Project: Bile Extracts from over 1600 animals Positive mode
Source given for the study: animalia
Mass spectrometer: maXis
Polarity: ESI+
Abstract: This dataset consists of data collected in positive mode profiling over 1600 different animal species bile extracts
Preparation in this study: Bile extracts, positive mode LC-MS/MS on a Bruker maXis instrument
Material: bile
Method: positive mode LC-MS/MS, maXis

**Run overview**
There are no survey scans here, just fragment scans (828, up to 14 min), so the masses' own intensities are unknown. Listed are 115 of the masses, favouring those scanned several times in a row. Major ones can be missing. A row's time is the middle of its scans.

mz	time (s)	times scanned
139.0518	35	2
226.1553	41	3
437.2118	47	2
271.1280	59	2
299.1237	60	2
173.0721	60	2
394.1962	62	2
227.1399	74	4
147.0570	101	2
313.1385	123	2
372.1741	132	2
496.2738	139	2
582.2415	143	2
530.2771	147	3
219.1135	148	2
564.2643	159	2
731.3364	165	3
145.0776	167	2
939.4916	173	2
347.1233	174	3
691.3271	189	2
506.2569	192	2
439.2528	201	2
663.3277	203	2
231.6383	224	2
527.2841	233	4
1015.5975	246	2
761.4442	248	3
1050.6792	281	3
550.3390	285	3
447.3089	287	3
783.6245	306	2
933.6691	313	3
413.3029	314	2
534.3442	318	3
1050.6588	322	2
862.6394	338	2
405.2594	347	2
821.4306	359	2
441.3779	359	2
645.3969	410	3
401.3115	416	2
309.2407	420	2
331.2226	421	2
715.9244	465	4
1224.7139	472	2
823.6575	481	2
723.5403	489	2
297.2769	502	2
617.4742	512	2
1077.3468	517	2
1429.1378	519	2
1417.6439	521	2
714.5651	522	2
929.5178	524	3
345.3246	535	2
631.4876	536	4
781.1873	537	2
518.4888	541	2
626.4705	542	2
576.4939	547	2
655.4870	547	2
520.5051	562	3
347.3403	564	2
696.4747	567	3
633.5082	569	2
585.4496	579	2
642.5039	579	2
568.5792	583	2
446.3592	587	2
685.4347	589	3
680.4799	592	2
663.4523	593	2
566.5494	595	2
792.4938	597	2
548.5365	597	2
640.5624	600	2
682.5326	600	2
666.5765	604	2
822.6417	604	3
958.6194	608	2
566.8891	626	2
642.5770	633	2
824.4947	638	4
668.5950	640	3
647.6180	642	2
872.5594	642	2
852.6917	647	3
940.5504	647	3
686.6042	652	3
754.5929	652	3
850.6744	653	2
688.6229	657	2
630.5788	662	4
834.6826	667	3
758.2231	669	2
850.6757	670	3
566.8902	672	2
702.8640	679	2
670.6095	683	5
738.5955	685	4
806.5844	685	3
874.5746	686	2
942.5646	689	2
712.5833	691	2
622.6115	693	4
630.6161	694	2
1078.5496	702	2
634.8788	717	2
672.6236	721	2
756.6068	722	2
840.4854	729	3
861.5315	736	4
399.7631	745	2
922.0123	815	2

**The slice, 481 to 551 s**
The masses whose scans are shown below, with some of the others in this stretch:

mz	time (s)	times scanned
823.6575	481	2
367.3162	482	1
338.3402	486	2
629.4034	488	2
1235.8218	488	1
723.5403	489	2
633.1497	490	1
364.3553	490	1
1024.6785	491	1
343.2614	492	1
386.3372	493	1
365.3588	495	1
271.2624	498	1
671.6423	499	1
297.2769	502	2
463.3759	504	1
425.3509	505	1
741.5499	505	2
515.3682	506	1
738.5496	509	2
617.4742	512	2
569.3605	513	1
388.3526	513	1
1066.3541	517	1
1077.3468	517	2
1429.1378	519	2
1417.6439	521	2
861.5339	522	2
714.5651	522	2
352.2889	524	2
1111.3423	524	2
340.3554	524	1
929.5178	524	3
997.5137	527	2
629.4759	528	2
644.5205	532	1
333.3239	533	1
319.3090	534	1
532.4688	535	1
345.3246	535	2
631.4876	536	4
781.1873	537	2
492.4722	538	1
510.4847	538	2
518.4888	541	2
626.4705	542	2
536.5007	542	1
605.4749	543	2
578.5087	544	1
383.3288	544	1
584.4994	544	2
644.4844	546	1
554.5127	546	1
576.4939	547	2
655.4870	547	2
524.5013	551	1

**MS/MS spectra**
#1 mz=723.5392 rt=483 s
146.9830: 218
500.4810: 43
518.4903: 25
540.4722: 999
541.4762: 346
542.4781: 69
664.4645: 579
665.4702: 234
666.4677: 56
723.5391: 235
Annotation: Ion C39H77N2NaO6P+, likely [M+Na]+ of C39H77N2O6P; structure open. Class: Sphingolipids.
Annotated peaks: m/z 664.4645 C36H68NNaO6P+ loss of C3H9N; m/z 723.5391 precursor

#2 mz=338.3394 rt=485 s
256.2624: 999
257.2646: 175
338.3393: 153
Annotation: Tentatively N-cyclohexylhexadecanamide, CCCCCCCCCCCCCCCC(=O)NC1CCCCC1 or a related isomer (C22H43NO, [M+H]+). Class: Fatty Acyls.
Annotated peaks: m/z 256.2624 C16H34NO+ loss of C6H10; m/z 338.3393 precursor

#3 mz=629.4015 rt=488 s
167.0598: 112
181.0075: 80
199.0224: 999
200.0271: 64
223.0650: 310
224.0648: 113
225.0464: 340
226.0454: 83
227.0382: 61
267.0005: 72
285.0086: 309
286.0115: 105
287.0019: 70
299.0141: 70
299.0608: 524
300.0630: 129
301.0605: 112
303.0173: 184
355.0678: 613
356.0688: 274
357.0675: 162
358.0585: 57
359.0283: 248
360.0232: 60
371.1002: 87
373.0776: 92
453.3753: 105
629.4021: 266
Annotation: Likely siloxane background ion.

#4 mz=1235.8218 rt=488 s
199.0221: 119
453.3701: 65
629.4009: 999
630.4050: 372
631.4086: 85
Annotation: Ion formula probably C70H116NaO16+. This ion alone may not settle the call. Much of the strong signal is not assigned to this ion.

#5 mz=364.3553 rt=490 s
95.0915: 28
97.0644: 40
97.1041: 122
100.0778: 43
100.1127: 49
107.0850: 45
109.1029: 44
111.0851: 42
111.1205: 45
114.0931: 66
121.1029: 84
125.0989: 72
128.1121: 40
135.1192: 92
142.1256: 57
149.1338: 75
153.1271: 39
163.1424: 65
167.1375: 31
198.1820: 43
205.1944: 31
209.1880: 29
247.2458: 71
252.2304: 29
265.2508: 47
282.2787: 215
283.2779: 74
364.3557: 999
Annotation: Tentatively the lipid FA 18:1 amide of cyclohexylamine (C24H45NO, [M+H]+).
Annotated peaks: m/z 97.0644 C6H9O+; m/z 100.0778 C5H10NO+; m/z 100.1127 C6H14N+; m/z 107.0850 C8H11+; m/z 109.1029 C8H13+; m/z 114.0931 C6H12NO+; m/z 121.1029 C9H13+; m/z 135.1192 C10H15+; m/z 149.1338 C11H17+; m/z 153.1271 C10H17O+; m/z 205.1944 C15H25+; m/z 247.2458 C18H31+; m/z 252.2304 C16H30NO+; m/z 265.2508 C18H33O+ loss of C6H13N; m/z 282.2787 C18H36NO+ loss of C6H10; m/z 364.3557 precursor

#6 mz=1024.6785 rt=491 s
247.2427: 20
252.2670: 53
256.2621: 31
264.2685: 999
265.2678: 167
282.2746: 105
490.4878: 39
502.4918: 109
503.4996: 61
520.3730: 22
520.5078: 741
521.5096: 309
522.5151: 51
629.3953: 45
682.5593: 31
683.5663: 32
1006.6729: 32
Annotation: Tentatively iGb3Cer d18:1/16:0, CCCCCCCCCCCCCC=CC(O)C(COC1OC(CO)C(OC2OC(CO)C(O)C(OC3OC(CO)C(O)C(O)C3O)C2O)C(O)C1O)NC(=O)CCCCCCCCCCCCCCC or a related isomer (C52H97NO18, [M+H]+). Much of the strong signal is not assigned to this ion.

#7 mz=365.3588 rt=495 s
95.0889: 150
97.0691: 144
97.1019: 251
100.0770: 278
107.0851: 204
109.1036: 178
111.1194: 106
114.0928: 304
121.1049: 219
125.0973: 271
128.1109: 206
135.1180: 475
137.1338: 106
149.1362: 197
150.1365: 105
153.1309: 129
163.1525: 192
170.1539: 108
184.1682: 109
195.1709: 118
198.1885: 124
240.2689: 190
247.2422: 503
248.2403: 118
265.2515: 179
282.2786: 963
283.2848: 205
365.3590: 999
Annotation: Small ions: 137.1338 C10H17+, 135.1180 C10H15+, 97.1019 C7H13+.

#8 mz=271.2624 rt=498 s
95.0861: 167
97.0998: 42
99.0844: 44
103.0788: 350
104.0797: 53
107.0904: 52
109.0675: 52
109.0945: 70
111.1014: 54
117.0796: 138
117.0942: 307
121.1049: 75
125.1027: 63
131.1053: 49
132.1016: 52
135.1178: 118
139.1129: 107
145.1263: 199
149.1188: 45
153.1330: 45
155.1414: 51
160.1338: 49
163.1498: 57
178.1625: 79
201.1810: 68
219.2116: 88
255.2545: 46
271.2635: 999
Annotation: Ion formula C17H35O2+; adduct and structure open.

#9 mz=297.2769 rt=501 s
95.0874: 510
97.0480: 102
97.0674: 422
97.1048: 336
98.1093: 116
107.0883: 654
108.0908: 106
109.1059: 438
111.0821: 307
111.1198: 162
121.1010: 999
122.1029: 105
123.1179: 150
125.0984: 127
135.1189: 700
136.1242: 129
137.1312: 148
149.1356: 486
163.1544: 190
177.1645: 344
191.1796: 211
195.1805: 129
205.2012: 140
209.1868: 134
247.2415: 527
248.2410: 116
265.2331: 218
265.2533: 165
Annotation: Ion formula C19H37O2+; adduct and structure open. This scan alone may not settle the call. Much of the strong signal is not assigned to this ion.

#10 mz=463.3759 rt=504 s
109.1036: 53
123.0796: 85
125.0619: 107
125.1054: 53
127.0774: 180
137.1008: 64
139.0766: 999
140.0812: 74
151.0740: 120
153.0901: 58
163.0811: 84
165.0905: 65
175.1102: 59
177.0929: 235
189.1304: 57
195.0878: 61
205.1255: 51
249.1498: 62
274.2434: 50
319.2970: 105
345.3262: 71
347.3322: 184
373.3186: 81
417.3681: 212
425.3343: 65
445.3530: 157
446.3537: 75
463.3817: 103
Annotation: Ion formula probably C29H51O4+. This scan alone may not settle the call.
Annotated peaks: m/z 123.0796 C8H11O+; m/z 125.0619 C7H9O2+; m/z 127.0774 C7H11O2+; m/z 139.0766 C8H11O2+; m/z 151.0740 C9H11O2+; m/z 153.0901 C9H13O2+; m/z 165.0905 C10H13O2+; m/z 177.0929 C11H13O2+; m/z 249.1498 C15H21O3+; m/z 319.2970 C22H39O+; m/z 347.3322 C24H43O+; m/z 463.3817 precursor

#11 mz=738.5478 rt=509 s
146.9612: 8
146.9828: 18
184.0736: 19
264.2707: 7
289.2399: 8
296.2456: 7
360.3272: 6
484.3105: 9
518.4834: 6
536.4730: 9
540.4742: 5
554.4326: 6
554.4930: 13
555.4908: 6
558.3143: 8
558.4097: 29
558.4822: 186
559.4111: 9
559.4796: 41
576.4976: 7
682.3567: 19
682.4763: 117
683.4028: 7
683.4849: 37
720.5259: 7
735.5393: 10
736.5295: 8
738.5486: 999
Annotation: Tentatively the lipid PC O-34:5 (C42H76NO7P, [M+H]+). This scan alone may not settle the call.
Annotated peaks: m/z 146.9828 C4H4O4P+; m/z 184.0736 C5H15NO4P+; m/z 289.2399 C16H33O4+; m/z 536.4730 C33H62NO4+; m/z 559.4796 C36H63O4+; m/z 682.4763 C38H69NO7P+ loss of C4H8; m/z 738.5486 precursor

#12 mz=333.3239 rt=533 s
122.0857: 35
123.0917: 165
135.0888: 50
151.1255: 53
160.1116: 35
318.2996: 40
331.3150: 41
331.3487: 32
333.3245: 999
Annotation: Ion formula probably C22H41N2+.
Annotated peaks: m/z 123.0917 C7H11N2+; m/z 160.1116 C11H14N+; m/z 333.3245 precursor

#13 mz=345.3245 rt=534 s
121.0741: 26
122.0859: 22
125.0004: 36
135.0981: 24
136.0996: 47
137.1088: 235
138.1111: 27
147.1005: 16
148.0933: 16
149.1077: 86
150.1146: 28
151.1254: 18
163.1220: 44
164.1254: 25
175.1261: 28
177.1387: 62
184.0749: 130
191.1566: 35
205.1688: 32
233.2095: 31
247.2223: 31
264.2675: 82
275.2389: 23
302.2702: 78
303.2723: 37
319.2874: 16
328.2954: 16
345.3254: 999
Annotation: Candidate ion formulas, none certain: C18H41N4O2+, score 0.24. Small ions: 137.1088 C8H13N2+.

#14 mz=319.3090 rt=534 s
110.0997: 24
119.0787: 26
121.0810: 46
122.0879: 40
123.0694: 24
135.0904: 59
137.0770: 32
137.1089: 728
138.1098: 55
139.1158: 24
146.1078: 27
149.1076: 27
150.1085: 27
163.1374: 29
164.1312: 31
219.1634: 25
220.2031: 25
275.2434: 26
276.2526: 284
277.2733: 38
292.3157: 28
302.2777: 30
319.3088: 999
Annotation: Ion formula probably C21H39N2+. This scan alone may not settle the call.
Annotated peaks: m/z 135.0904 C8H11N2+; m/z 137.1089 C8H13N2+; m/z 319.3088 precursor

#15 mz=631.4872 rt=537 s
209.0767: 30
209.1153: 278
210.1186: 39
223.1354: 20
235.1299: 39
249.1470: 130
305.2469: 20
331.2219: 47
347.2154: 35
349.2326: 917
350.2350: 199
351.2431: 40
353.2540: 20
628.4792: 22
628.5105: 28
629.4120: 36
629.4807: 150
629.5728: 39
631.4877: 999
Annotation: Ion C37H68NaO6+, likely [M+Na]+ of C37H68O6; structure open.
Annotated peaks: m/z 209.1153 C10H18NaO3+; m/z 235.1299 C12H20NaO3+; m/z 331.2219 C19H32NaO3+; m/z 349.2326 C19H34NaO4+; m/z 631.4877 precursor

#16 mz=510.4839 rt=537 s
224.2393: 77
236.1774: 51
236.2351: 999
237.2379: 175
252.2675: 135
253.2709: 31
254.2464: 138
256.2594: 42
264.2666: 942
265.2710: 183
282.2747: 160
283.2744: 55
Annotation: Ion formula C32H64NO3+; adduct and structure open. This scan alone may not settle the call.

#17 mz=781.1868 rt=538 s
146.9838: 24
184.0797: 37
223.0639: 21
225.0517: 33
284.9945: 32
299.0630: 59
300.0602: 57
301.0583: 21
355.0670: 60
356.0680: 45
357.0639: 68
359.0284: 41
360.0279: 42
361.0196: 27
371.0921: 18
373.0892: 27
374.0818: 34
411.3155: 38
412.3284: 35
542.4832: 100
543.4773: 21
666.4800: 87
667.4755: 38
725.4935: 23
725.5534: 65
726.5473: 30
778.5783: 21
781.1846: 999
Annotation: Likely siloxane background ion. This scan alone may not settle the call.

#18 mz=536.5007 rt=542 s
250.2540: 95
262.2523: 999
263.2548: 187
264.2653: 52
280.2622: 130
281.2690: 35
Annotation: Tentatively the lipid Cer 34:2;O2 (C34H65NO3, [M+H]+).
Annotated peaks: m/z 250.2540 C17H32N+; m/z 262.2523 C18H32N+; m/z 280.2622 C18H34NO+

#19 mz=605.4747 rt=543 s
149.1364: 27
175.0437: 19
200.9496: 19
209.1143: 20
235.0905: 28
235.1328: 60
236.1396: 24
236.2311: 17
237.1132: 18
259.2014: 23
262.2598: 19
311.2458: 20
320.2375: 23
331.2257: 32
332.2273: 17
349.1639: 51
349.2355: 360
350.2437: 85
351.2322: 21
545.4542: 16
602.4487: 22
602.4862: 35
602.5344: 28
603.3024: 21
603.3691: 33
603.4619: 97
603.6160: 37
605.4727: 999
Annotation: Ion formula probably C37H65O6+.
Annotated peaks: m/z 235.1328 C14H19O3+; m/z 237.1132 C13H17O4+; m/z 331.2257 C21H31O3+; m/z 349.2355 C21H33O4+; m/z 545.4542 C35H61O4+ loss of C2H4O2; m/z 605.4727 precursor

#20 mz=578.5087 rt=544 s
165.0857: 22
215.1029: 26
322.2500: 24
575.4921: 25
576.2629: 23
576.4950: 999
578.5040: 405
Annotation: Ion formula probably C34H69NNaO4+. This ion alone may not settle the call.

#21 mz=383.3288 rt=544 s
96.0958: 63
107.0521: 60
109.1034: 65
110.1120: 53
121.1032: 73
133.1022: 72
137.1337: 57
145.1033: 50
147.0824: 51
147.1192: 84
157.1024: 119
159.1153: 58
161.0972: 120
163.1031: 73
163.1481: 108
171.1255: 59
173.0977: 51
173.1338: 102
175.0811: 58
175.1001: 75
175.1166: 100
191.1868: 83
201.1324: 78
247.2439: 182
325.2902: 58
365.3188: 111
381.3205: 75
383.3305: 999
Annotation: Ion formula C27H43O+; adduct and structure open.
Annotated peaks: m/z 109.1034 C8H13+; m/z 121.1032 C9H13+; m/z 133.1022 C10H13+; m/z 137.1337 C10H17+; m/z 145.1033 C11H13+; m/z 147.0824 C10H11O+; m/z 147.1192 C11H15+; m/z 157.1024 C12H13+; m/z 161.0972 C11H13O+; m/z 163.1481 C12H19+; m/z 173.0977 C12H13O+; m/z 173.1338 C13H17+; m/z 247.2439 C18H31+; m/z 325.2902 C24H37+ loss of C3H6O; m/z 365.3188 C27H41+ loss of H2O; m/z 383.3305 precursor
Ranked candidates for C27H42O [M+H]+: CC(C)CCCC(C)C1CCC2C3=CC=C4CC(=O)CCC4(C)C3CCC21C (21%); CC(C)CCCC(C)C1CCC2C3=CC=C4CC(O)=CCC4(C)C3CCC21C (10%); CC(C)CCCC(C)C1CCC2C3=CCC4=CC(=O)CCC4(C)C3CCC21C (7%); something else (62%)

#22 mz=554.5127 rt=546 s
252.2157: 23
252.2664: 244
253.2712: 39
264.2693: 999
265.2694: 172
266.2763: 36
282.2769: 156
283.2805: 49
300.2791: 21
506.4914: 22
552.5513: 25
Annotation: Ion C34H68NO4+, likely [M+H]+ of C34H67NO4; structure open. Class: Sphingolipids.
Annotated peaks: m/z 264.2693 C18H34N+; m/z 282.2769 C18H36NO+

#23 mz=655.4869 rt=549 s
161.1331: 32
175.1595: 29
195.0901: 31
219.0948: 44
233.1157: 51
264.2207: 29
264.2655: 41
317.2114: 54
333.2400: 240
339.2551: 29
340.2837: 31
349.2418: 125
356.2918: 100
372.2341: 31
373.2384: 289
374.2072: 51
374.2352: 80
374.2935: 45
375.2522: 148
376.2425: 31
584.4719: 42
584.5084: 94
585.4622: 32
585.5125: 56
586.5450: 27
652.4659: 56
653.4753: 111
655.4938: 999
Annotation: Ion formula probably C39H68NaO6+.
Annotated peaks: m/z 161.1331 C12H17+; m/z 349.2418 C21H33O4+; m/z 655.4938 precursor

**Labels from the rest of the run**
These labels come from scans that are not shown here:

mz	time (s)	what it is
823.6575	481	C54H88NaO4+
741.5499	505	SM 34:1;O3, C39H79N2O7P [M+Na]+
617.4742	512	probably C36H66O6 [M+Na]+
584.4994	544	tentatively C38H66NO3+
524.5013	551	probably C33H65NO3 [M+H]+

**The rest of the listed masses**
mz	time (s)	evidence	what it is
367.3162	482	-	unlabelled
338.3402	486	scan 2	tentatively N-cyclohexylhexadecanamide or an isomer, C22H43NO [M+H]+, usually a lab contaminant
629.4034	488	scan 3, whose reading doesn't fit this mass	unlabelled
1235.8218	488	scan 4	tentatively C70H116NaO16+ (the spectrum may be mixed)
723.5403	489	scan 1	probably C39H77N2O6P [M+Na]+
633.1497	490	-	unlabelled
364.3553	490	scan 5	tentatively FA 18:1 amide of cyclohexylamine, C24H45NO [M+H]+, usually a lab contaminant
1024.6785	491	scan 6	tentatively iGb3Cer d18:1/16:0 or an isomer, C52H97NO18 [M+H]+ (the spectrum may be mixed)
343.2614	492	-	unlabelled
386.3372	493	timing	probably [M+Na]+ of the molecule that gives 364.3553 (tentatively FA 18:1 amide of cyclohexylamine), usually a lab contaminant
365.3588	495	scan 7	unlabelled
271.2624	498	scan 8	probably C17H35O2+
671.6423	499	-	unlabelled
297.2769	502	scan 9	probably C19H37O2+ (the spectrum may be mixed)
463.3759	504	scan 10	tentatively C29H51O4+
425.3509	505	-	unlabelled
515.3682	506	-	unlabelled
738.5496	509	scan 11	tentatively PC O-34:5, C42H76NO7P [M+H]+
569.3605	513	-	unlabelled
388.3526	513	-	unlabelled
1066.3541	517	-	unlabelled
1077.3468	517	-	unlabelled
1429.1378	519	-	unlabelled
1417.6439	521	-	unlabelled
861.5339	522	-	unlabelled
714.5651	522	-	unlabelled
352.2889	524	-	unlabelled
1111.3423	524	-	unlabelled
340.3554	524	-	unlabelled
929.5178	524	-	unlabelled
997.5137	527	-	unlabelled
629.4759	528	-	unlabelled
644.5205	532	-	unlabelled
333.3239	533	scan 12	tentatively C22H41N2+
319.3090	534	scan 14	tentatively C21H39N2+
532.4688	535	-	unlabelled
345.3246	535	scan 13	unlabelled
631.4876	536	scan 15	probably C37H68O6 [M+Na]+
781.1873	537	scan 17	probably a siloxane background ion
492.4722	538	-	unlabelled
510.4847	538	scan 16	probably C32H64NO3+
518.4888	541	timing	probably [M+H-H2O]+ of the molecule that gives 536.5007 (tentatively Cer 34:2;O2)
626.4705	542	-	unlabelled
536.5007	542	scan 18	tentatively Cer 34:2;O2, C34H65NO3 [M+H]+
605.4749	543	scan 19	tentatively C37H65O6+
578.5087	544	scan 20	tentatively C34H69NNaO4+
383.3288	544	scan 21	C27H43O+
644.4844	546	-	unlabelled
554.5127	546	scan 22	probably C34H67NO4 [M+H]+
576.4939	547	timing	probably [M+Na]+ of the molecule that gives 554.5127 (C34H67NO4)
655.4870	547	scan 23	tentatively C39H68NaO6+

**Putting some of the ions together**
- At 490 s, 2 masses probably come from one molecule, tentatively FA 18:1 amide of cyclohexylamine (C24H45NO), usually a lab contaminant: 364.3553 [M+H]+ and 386.3372 [M+Na]+.
- At 542 s, 2 masses probably come from one molecule, tentatively Cer 34:2;O2 (C34H65NO3): 536.5007 [M+H]+ and 518.4888 [M+H-H2O]+.
- At 546 s, 2 masses probably come from one molecule, C34H67NO4: 554.5127 [M+H]+ and 576.4939 [M+Na]+.